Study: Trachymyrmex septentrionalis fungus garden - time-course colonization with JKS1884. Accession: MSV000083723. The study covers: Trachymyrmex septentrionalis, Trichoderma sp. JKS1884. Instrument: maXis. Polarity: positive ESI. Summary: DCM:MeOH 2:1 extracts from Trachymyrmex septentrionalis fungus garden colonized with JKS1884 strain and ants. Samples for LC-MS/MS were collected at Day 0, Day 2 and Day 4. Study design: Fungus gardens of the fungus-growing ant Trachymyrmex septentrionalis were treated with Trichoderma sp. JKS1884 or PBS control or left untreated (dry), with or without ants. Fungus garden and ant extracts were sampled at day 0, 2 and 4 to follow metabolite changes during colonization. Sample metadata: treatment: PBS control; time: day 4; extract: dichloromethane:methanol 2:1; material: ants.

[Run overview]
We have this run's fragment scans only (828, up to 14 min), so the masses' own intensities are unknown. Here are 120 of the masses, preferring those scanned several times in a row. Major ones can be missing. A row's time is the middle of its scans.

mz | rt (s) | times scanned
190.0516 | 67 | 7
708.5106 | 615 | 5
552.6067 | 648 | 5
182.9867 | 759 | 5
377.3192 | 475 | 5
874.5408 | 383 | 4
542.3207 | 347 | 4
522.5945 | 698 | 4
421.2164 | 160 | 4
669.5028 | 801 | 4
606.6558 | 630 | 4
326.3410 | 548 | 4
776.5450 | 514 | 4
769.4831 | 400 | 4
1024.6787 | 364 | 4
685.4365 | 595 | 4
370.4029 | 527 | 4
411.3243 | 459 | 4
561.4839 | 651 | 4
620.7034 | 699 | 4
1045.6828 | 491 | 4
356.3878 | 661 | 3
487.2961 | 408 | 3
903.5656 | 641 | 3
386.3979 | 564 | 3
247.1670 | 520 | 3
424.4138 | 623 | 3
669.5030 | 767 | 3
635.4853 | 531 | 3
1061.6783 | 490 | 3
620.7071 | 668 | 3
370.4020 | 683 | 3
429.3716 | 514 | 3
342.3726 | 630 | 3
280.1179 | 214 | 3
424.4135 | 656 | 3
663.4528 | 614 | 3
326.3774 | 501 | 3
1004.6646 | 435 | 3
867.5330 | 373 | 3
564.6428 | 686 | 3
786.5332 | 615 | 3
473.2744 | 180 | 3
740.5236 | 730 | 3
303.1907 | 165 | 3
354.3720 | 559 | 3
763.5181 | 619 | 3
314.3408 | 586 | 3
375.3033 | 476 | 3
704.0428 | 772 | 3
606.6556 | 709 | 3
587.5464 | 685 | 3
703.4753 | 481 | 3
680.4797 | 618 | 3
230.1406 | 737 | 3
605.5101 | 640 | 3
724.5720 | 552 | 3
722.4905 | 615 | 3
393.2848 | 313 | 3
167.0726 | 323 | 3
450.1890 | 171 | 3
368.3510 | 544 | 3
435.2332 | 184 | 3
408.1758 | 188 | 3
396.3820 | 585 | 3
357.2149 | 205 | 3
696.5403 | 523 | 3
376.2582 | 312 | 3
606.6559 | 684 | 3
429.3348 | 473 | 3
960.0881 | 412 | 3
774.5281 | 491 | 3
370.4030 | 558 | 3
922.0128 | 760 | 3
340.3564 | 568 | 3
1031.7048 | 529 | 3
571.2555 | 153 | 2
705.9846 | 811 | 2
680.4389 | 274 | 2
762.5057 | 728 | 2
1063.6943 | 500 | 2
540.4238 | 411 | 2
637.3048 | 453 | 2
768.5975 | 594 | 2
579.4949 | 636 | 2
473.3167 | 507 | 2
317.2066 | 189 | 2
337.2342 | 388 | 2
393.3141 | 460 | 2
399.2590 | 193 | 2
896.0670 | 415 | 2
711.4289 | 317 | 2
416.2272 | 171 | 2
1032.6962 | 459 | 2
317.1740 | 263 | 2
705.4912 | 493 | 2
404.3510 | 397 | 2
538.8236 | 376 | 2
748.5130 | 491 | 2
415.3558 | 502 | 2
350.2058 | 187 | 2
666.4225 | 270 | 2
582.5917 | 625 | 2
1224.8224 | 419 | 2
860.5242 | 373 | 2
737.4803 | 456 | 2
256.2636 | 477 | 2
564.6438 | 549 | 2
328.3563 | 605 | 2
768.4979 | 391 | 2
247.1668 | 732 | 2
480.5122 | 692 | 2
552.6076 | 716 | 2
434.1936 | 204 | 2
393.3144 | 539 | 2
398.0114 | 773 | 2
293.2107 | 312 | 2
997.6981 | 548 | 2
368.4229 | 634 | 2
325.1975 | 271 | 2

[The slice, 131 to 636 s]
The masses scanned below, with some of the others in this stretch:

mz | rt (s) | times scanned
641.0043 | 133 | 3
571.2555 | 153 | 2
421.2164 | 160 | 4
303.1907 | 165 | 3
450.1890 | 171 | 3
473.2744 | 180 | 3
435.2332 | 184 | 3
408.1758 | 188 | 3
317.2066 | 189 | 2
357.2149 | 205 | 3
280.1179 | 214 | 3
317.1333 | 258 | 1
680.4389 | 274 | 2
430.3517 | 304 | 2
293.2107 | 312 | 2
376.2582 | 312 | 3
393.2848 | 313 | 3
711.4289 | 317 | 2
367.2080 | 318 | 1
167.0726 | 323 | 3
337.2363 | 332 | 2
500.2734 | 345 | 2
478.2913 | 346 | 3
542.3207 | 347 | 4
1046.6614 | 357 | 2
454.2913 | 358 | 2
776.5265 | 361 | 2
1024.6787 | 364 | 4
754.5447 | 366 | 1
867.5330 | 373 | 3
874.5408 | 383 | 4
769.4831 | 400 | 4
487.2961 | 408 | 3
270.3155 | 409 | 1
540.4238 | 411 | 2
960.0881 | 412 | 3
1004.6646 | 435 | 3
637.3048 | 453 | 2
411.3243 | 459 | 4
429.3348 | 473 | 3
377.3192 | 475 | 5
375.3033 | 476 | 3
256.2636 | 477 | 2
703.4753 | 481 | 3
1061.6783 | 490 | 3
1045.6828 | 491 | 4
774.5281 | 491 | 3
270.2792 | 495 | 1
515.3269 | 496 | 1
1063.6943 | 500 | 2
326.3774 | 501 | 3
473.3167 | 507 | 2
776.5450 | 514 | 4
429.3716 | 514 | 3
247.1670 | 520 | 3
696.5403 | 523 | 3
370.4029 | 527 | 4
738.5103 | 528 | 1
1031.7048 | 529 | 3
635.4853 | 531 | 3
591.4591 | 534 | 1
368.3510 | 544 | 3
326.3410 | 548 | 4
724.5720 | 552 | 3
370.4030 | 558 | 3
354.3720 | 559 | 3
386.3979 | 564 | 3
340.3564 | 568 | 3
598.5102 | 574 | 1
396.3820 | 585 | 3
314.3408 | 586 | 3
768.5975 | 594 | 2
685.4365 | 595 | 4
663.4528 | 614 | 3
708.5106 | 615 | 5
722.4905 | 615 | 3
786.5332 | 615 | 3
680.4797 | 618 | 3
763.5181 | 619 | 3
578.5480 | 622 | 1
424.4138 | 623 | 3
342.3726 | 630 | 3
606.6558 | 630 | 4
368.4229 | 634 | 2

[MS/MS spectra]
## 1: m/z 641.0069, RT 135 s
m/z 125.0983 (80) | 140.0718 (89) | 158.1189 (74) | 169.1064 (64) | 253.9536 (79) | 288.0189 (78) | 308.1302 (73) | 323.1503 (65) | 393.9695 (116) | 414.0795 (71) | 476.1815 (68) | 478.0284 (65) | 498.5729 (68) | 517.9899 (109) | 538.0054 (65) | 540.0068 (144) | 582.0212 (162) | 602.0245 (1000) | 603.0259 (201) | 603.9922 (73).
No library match. No formula scored well. By mass alone: 158.1189 C8H16NO2+, 140.0718 C7H10NO2+.

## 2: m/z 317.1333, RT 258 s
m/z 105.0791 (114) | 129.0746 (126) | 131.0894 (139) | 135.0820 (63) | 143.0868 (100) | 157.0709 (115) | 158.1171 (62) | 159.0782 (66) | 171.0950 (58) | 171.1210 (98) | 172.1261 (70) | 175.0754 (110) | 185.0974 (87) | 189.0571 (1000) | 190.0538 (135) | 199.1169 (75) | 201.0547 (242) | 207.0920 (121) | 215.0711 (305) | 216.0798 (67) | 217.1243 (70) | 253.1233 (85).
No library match. No formula scored well. By mass alone: 143.0868 C11H11+, 135.0820 C9H11O+.

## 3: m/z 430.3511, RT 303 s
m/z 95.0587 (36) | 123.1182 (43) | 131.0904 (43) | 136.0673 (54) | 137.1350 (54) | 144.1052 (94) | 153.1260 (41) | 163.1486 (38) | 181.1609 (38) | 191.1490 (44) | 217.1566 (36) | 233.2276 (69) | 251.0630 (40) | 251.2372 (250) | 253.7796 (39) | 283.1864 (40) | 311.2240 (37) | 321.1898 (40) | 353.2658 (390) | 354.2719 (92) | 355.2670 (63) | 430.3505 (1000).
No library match. No formula scored well. By mass alone: 163.1486 C12H19+, 123.1182 C9H15+.

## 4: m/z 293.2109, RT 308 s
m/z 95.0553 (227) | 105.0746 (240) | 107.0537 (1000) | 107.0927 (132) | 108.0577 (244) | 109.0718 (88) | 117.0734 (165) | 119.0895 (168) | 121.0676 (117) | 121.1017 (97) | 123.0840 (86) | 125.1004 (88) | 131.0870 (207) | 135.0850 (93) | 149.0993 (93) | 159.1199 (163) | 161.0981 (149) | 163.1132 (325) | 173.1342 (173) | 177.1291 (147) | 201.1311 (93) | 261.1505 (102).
Tentative composition C18H29O3+. Much of the strong signal is not assigned to this ion.

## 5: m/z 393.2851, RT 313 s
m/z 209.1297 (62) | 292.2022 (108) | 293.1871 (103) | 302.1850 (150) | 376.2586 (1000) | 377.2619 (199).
Composition C21H37N4O3+; not identified further. Another ion of the same compound would help confirm this.

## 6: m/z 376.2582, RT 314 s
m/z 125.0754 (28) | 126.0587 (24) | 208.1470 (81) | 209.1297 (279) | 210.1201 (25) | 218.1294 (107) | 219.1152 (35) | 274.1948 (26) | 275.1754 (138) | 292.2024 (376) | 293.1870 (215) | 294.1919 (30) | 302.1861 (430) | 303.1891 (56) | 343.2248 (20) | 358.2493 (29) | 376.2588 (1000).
[M+H]+ of C21H33N3O3, probably CC(C)(C)C(=O)Nc1cc(NC(=O)C(C)(C)C)cc(NC(=O)C(C)(C)C)c1.
Peaks: 208.1470 C13H20O2+• | 209.1297 C11H17N2O2+ | 218.1294 C12H16N3O+ | 219.1152 C12H15N2O2+ | 275.1754 C16H23N2O2+ (*c1cc(NC(=O)C(C)(C)C)cc(NC(=O)C(C)(C)C)c1) | 292.2024 C16H26N3O2+ (*Nc1cc(NC(=O)C(C)(C)C)cc(NC(=O)C(C)(C)C)c1) | 293.1870 C16H25N2O3+ | 302.1861 C17H24N3O2+ | 358.2493 C21H32N3O2+ | 376.2588 C21H34N3O3+ (precursor)
Structure candidates for C21H33N3O3 [M+H]+, most likely first: CC(C)(C)C(=O)Nc1cc(NC(=O)C(C)(C)C)cc(NC(=O)C(C)(C)C)c1: 0.71 | none of these: 0.29

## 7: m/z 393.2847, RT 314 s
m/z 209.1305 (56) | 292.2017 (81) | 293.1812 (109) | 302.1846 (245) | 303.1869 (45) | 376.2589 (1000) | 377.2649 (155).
Appears at about the same time as scan 6, and together they fit one molecule, C21H33N3O3, as [M+H]+ there and [M+NH4]+ here. Tentatively CC(C)(C)C(=O)Nc1cc(NC(=O)C(C)(C)C)cc(NC(=O)C(C)(C)C)c1 (C21H33N3O3, [M+NH4]+). Class: Benzene and substituted derivatives.
Peaks: 209.1305 C11H17N2O2+ | 292.2017 C16H26N3O2+ | 376.2589 C21H34N3O3+
Structure candidates for C21H33N3O3 [M+NH4]+, most likely first: CC(C)(C)C(=O)Nc1cc(NC(=O)C(C)(C)C)cc(NC(=O)C(C)(C)C)c1: 0.65 | N-[3,5-bis(2-methylbutanoylamino)phenyl]-2-methylbutanamide, CCC(C)C(=O)Nc1cc(NC(=O)C(C)CC)cc(NC(=O)C(C)CC)c1: 0.05 | none of these: 0.30

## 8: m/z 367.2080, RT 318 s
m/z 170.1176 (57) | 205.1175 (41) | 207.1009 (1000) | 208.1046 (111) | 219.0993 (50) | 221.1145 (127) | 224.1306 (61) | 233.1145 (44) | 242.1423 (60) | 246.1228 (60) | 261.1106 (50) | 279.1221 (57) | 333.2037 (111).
Tentatively the lipid FA 18:2;O4 (C18H32O6, [M+Na]+).
Peaks: 207.1009 C10H16NaO3+ | 219.0993 C11H16NaO3+ | 221.1145 C11H18NaO3+ | 233.1145 C12H18NaO3+ | 279.1221 C13H20NaO5+

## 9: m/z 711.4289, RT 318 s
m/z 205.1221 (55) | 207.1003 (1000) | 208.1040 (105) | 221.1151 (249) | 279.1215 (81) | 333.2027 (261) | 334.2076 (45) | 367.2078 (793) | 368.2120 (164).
Appears at about the same time as scan 8, and the two masses fit one molecule, C18H32O6, as [M+Na]+ there and [2M+Na]+ here. That would make the ion C36H64NaO12+.
Peaks: 207.1003 C10H16NaO3+ | 221.1151 C11H18NaO3+ | 279.1215 C13H20NaO5+ | 367.2078 C27H27O+

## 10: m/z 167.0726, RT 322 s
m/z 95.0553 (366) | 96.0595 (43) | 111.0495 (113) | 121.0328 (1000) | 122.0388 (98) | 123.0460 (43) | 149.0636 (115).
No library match. No formula scored well. Mass differences fit H2O to 149.0636, C2H6O to 121.0328.

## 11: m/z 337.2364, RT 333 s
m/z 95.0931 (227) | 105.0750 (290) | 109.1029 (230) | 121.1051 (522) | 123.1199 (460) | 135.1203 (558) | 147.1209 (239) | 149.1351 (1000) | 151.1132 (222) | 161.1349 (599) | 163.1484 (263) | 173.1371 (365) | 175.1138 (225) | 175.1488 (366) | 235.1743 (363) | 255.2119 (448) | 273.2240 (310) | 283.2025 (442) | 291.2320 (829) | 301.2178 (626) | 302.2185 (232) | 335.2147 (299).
Composition C20H33O4+; not identified further. A better scan would help confirm this. Much of the strong signal is not assigned to this ion.

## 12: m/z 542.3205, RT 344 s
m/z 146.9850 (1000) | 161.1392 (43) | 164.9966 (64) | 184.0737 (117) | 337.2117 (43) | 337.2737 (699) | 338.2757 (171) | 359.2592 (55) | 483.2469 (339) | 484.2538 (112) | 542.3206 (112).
C26H50NNaO7P+; most likely C26H50NO7P as [M+Na]+. No structure assigned. Class: Glycerophospholipids.
Peaks: 146.9850 C4H4O4P+ | 542.3206 C26H50NNaO7P+ (precursor)

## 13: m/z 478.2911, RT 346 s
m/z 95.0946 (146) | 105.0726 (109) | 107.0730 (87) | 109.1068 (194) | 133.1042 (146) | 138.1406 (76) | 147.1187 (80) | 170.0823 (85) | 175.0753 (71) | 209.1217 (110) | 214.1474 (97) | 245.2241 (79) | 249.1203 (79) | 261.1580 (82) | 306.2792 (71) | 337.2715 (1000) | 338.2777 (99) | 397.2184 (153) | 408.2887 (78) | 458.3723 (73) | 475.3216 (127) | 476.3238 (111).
Composition C23H45NO7P+; not identified further.

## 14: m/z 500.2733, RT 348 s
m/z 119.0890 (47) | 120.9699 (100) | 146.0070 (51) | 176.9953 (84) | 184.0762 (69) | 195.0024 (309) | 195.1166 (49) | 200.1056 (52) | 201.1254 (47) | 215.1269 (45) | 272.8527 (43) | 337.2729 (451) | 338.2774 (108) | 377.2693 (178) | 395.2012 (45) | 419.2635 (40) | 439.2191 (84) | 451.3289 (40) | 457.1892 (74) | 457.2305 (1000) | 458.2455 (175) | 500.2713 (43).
Tentative composition C23H44NNaO7P+.

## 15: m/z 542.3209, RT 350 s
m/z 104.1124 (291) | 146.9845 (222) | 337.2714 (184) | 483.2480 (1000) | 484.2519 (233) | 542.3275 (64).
Tentative composition C26H50NNaO7P+.
Peaks: 146.9845 C4H4O4P+ | 337.2714 C19H38NaO3+ | 483.2480 C23H41NaO7P+ | 542.3275 C26H50NNaO7P+ (precursor)

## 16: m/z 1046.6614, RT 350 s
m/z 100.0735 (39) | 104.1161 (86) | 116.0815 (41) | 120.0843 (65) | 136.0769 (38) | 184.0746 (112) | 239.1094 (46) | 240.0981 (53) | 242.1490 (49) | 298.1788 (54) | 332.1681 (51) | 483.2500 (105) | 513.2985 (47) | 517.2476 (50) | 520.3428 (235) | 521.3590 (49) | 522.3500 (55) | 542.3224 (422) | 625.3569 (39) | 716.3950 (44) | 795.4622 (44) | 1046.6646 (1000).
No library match. No formula scored well. By mass alone: 136.0769 C8H10NO+, 116.0815 C4H10N3O+.

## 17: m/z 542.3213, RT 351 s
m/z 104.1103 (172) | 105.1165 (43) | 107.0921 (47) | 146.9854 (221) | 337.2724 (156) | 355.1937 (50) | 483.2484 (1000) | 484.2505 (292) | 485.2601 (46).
C26H50NNaO7P+; most likely C26H50NO7P as [M+Na]+. No structure assigned. Class: Glycerophospholipids.
Peaks: 146.9854 C4H4O4P+ | 337.2724 C19H38NaO3+ | 483.2484 C23H41NaO7P+

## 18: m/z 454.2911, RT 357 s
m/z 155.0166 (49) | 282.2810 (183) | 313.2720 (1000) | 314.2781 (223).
Composition C21H45NO7P+; not identified further. A better scan would help confirm this.

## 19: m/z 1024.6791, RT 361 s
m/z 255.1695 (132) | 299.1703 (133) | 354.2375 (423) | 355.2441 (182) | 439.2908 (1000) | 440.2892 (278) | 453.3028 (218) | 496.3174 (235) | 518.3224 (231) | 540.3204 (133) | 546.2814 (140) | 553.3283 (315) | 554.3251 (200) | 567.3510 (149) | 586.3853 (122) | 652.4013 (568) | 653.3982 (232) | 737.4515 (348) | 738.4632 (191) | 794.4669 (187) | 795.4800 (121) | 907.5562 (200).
Tentatively Hypocrin NPDG D, CCCCCCCC(=O)NC(C)(C)C(=O)NCC(=O)NC(C(=O)NC(C)(C)C(=O)NCC(=O)NCC(=O)NC(C(=O)NC(C)(C)C(=O)NCC(=O)NC(C(=O)NC(CO)CC(C)C)C(C)C)C(C)C)C(C)C or a related isomer (C49H89N11O12, [M+H]+). A better scan would help confirm this.
Peaks: 255.1695 C9H19N8O+ | 794.4669 C38H64N7O11+ | 907.5562 C44H75N8O12+

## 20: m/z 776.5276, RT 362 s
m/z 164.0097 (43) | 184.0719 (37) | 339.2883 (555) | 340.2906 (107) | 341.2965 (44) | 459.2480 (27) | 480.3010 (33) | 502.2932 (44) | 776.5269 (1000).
Tentative composition C38H71N7NaO8+. Another ion of the same compound would help confirm this.
Peaks: 184.0719 C7H10N3O3+ | 502.2932 C25H41N3NaO6+ | 776.5269 C38H71N7NaO8+ (precursor)

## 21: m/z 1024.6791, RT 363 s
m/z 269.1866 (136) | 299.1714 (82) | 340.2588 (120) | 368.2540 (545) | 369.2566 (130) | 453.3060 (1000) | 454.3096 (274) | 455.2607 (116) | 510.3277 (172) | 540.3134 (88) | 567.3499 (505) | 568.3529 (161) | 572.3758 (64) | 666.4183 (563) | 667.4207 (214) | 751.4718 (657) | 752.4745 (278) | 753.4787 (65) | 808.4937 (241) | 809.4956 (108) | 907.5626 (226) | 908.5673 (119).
[M+H]+ of C49H89N11O12; probably Hypocrin NPDG D, CCCCCCCC(=O)NC(C)(C)C(=O)NCC(=O)NC(C(=O)NC(C)(C)C(=O)NCC(=O)NCC(=O)NC(C(=O)NC(C)(C)C(=O)NCC(=O)NC(C(=O)NC(CO)CC(C)C)C(C)C)C(C)C)C(C)C or a near isomer.
Peaks: 269.1866 C14H25N2O3+ | 907.5626 C43H75N10O11+ | 908.5673 C42H74N11O11+

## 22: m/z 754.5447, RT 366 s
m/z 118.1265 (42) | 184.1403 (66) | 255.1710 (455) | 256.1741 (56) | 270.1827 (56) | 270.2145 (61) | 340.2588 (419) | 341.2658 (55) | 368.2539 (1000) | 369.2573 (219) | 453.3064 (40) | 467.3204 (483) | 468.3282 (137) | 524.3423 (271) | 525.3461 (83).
Tentatively Hypocrin NPDG C, CCCCCCCC(=O)NC(C)(C)C(=O)NCC(=O)NC(CC(C)C)C(=O)NC(C)(C)C(=O)NCC(=O)NC(C(=O)NC(CO)CC(C)C)C(C)CC or a related isomer (C38H71N7O8, [M+H]+). Class: Polypeptides.
Peaks: 255.1710 C13H23N2O3+ | 270.1827 C13H24N3O3+ | 340.2588 C13H34N5O5+ | 341.2658 C16H33N6O2+ | 467.3204 C19H43N6O7+ | 468.3282 C21H46N3O8+ | 524.3423 C21H46N7O8+

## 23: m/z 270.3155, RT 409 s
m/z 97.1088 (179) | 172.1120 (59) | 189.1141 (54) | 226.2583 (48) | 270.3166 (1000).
Composition C18H40N+; not identified further.

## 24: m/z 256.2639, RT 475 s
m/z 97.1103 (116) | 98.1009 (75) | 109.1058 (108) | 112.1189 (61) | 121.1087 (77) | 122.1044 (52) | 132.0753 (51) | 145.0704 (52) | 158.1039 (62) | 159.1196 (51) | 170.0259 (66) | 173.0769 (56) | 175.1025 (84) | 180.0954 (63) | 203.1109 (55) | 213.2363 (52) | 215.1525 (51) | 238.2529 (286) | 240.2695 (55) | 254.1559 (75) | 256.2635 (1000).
Tentative composition C16H34NO+. A better scan would help confirm this.

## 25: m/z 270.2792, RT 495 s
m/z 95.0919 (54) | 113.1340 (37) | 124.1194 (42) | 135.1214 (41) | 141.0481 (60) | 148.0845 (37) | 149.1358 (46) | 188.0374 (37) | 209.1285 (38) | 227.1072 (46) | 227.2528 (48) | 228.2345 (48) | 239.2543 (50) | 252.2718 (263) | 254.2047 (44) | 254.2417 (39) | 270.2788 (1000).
Tentative composition C17H36NO+.

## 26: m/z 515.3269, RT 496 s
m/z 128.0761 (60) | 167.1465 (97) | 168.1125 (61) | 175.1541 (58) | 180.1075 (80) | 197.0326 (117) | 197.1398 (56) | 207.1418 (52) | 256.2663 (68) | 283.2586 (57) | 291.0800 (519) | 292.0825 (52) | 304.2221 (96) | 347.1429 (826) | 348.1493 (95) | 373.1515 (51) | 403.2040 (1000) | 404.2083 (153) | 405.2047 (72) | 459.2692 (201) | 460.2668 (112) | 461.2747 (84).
C31H48O4P+; most likely C31H47O4P as [M+H]+. No structure assigned.
Peaks: 291.0800 C15H16O4P+ | 347.1429 C19H24O4P+ | 403.2040 C23H32O4P+ | 459.2692 C27H40O4P+
Structure candidates for C31H47O4P [M+H]+, most likely first: CC(=O)CP(=O)(Oc1ccc(C(C)(C)C)cc1C(C)(C)C)Oc1ccc(C(C)(C)C)cc1C(C)(C)C (in silico): 0.06 | CC(C)(C)c1cc2c(c(C(C)(C)C)c1)OP(=O)(O)Oc1c(cc(C(C)(C)C)cc1C(C)(C)C)CCC2: 0.06 | none of these: 0.88

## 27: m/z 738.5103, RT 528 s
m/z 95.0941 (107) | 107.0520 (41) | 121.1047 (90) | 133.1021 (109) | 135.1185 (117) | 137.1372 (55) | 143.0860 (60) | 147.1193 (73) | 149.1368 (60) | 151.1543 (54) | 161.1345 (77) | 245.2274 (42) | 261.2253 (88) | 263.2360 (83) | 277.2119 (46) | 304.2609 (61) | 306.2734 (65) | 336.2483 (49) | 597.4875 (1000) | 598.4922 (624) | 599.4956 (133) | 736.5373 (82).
Composition C41H73NO8P+; not identified further.

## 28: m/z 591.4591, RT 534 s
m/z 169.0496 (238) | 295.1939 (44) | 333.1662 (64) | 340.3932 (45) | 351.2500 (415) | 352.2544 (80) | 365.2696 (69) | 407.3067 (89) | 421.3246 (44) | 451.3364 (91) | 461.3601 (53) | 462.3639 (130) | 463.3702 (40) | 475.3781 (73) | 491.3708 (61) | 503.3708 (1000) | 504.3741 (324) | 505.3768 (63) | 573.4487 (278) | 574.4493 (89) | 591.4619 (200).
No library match. No formula scored well.

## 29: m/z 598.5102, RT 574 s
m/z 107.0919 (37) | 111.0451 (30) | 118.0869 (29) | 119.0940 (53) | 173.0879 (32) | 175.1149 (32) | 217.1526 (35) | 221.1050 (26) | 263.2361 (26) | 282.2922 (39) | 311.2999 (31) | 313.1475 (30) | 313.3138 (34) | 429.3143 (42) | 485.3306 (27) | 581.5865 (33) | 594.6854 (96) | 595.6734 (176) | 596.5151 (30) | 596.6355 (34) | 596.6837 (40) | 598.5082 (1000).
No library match. No formula scored well. By mass alone: 118.0869 C5H12NO2+, 111.0451 C6H7O2+.

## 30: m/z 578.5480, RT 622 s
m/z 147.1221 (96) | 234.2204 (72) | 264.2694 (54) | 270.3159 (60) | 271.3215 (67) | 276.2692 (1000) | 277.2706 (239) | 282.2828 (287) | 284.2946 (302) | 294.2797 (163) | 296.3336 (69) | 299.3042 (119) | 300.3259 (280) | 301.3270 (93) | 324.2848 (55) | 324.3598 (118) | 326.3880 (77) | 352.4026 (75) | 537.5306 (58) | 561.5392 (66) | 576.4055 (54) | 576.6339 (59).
Probably Cer 37:2;O2, C37H71NO3, as [M+H]+.
Peaks: 264.2694 C18H34N+ | 270.3159 C18H40N+ | 276.2692 C19H34N+ | 284.2946 C18H38NO+ | 294.2797 C19H36NO+ | 296.3336 C20H42N+ | 300.3259 C19H42NO+ | 537.5306 C35H69O3+

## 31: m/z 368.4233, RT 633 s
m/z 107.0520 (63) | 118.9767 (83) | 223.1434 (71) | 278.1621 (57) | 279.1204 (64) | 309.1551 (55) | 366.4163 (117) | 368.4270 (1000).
Tentative composition C25H54N+.

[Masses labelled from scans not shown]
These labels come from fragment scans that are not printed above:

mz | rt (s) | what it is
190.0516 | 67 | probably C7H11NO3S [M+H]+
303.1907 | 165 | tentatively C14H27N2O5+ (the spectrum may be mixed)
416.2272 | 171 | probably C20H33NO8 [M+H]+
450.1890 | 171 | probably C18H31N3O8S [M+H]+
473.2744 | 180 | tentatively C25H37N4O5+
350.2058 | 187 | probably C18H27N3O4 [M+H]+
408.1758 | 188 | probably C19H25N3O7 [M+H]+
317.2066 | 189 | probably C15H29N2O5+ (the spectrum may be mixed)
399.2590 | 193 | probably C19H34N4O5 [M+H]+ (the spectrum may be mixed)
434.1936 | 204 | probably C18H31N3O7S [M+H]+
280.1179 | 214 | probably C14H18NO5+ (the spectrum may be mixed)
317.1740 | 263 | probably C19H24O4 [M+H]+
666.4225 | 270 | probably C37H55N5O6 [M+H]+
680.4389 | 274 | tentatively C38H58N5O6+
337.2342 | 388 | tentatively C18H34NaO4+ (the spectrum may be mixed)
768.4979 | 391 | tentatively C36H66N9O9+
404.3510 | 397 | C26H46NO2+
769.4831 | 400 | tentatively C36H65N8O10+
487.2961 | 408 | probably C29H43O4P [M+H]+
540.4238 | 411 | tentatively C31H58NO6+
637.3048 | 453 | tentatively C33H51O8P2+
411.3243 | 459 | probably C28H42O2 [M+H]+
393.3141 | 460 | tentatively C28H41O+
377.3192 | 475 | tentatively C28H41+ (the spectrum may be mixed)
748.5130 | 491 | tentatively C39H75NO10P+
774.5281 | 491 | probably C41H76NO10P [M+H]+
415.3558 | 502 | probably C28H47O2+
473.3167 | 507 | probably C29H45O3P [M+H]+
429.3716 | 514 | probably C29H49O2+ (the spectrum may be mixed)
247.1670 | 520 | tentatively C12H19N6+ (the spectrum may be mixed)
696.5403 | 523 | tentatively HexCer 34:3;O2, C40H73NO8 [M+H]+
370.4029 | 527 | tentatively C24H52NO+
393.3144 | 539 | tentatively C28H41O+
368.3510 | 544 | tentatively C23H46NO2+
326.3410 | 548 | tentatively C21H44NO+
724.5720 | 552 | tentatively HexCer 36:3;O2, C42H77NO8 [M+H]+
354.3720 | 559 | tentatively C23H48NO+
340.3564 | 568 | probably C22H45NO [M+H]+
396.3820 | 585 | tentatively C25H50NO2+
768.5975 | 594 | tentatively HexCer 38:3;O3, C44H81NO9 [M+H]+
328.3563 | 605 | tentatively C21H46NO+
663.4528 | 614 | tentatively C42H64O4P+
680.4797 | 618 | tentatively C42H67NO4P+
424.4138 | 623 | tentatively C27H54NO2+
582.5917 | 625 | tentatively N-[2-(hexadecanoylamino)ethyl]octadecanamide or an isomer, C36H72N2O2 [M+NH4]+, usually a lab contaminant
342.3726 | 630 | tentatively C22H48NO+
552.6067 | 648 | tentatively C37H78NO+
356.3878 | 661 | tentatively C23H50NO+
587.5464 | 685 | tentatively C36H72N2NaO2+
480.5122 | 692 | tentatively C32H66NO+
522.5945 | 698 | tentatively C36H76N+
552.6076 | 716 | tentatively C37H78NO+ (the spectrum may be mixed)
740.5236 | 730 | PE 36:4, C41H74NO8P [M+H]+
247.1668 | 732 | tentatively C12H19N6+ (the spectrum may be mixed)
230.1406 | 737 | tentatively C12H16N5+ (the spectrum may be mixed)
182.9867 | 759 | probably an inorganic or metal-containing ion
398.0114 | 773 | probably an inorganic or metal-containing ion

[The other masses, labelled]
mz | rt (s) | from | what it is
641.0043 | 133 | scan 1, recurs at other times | unknown (perhaps background, or a peak's tail)
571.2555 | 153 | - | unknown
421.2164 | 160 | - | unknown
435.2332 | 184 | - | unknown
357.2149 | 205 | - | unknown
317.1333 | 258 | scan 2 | unknown
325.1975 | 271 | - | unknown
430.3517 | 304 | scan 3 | unknown
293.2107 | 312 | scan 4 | tentatively C18H29O3+ (the spectrum may be mixed)
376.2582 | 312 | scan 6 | likely CC(C)(C)C(=O)Nc1cc(NC(=O)C(C)(C)C)cc(NC(=O)C(C)(C)C)c1, C21H33N3O3 [M+H]+, usually a lab contaminant
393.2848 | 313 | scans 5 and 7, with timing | probably [M+NH4]+ of the molecule that gives 376.2582 (C21H33N3O3), usually a lab contaminant
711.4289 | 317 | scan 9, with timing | probably [2M+Na]+ of the molecule that gives 367.2080 (tentatively FA 18:2;O4)
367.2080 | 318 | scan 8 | tentatively FA 18:2;O4, C18H32O6 [M+Na]+
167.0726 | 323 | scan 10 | unknown
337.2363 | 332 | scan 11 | probably C20H33O4+ (the spectrum may be mixed)
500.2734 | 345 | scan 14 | tentatively C23H44NNaO7P+
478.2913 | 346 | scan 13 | probably C23H45NO7P+
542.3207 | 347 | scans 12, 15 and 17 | probably C26H50NO7P [M+Na]+
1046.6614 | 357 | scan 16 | unknown
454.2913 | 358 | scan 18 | probably C21H45NO7P+
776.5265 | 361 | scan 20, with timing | probably [M+Na]+ of the molecule that gives 754.5447 (tentatively Hypocrin NPDG C or an isomer)
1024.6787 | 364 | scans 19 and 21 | likely Hypocrin NPDG D or an isomer, C49H89N11O12 [M+H]+
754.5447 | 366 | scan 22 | tentatively Hypocrin NPDG C or an isomer, C38H71N7O8 [M+H]+
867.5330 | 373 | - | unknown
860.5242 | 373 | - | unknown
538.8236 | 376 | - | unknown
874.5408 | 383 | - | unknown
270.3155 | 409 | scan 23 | probably C18H40N+
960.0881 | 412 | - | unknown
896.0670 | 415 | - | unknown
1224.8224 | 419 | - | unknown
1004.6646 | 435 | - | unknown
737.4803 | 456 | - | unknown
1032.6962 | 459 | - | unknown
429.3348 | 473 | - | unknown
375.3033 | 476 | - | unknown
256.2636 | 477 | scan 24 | tentatively C16H34NO+
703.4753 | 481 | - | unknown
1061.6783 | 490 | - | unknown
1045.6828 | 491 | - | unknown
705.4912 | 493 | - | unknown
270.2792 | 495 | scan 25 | tentatively C17H36NO+
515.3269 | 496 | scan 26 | probably C31H47O4P [M+H]+
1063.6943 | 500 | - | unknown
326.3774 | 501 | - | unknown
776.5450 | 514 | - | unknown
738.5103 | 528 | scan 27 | probably C41H73NO8P+
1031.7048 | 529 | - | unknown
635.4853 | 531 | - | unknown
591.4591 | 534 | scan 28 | unknown
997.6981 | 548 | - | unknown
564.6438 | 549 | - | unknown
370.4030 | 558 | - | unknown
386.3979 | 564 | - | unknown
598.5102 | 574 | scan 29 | unknown
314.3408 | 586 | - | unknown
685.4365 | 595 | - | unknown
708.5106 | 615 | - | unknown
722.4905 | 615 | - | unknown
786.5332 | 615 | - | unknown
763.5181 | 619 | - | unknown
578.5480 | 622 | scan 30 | likely Cer 37:2;O2, C37H71NO3 [M+H]+
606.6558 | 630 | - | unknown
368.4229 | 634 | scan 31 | tentatively C25H54N+
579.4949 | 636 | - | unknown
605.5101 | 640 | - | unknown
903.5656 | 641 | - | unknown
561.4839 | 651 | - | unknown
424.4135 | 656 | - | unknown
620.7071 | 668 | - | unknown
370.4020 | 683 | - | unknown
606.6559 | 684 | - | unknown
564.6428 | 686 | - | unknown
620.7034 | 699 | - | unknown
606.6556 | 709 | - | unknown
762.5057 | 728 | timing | probably [M+Na]+ of the molecule that gives 740.5236 (PE 36:4)
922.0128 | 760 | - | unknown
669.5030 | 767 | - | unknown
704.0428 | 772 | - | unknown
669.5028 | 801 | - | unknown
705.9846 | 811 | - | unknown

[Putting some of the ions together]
- At 312 s, 2 masses probably come from one molecule, likely CC(C)(C)C(=O)Nc1cc(NC(=O)C(C)(C)C)cc(NC(=O)C(C)(C)C)c1 (C21H33N3O3), usually a lab contaminant: 376.2582 [M+H]+ and 393.2848 [M+NH4]+.
- At 318 s, 2 masses probably come from one molecule, tentatively FA 18:2;O4 (C18H32O6): 367.2080 [M+Na]+ and 711.4289 [2M+Na]+.
- At 366 s, 2 masses probably come from one molecule, tentatively Hypocrin NPDG C or an isomer (C38H71N7O8): 754.5447 [M+H]+ and 776.5265 [M+Na]+.
- At 730 s, 2 masses probably come from one molecule, PE 36:4 (C41H74NO8P): 740.5236 [M+H]+ and 762.5057 [M+Na]+.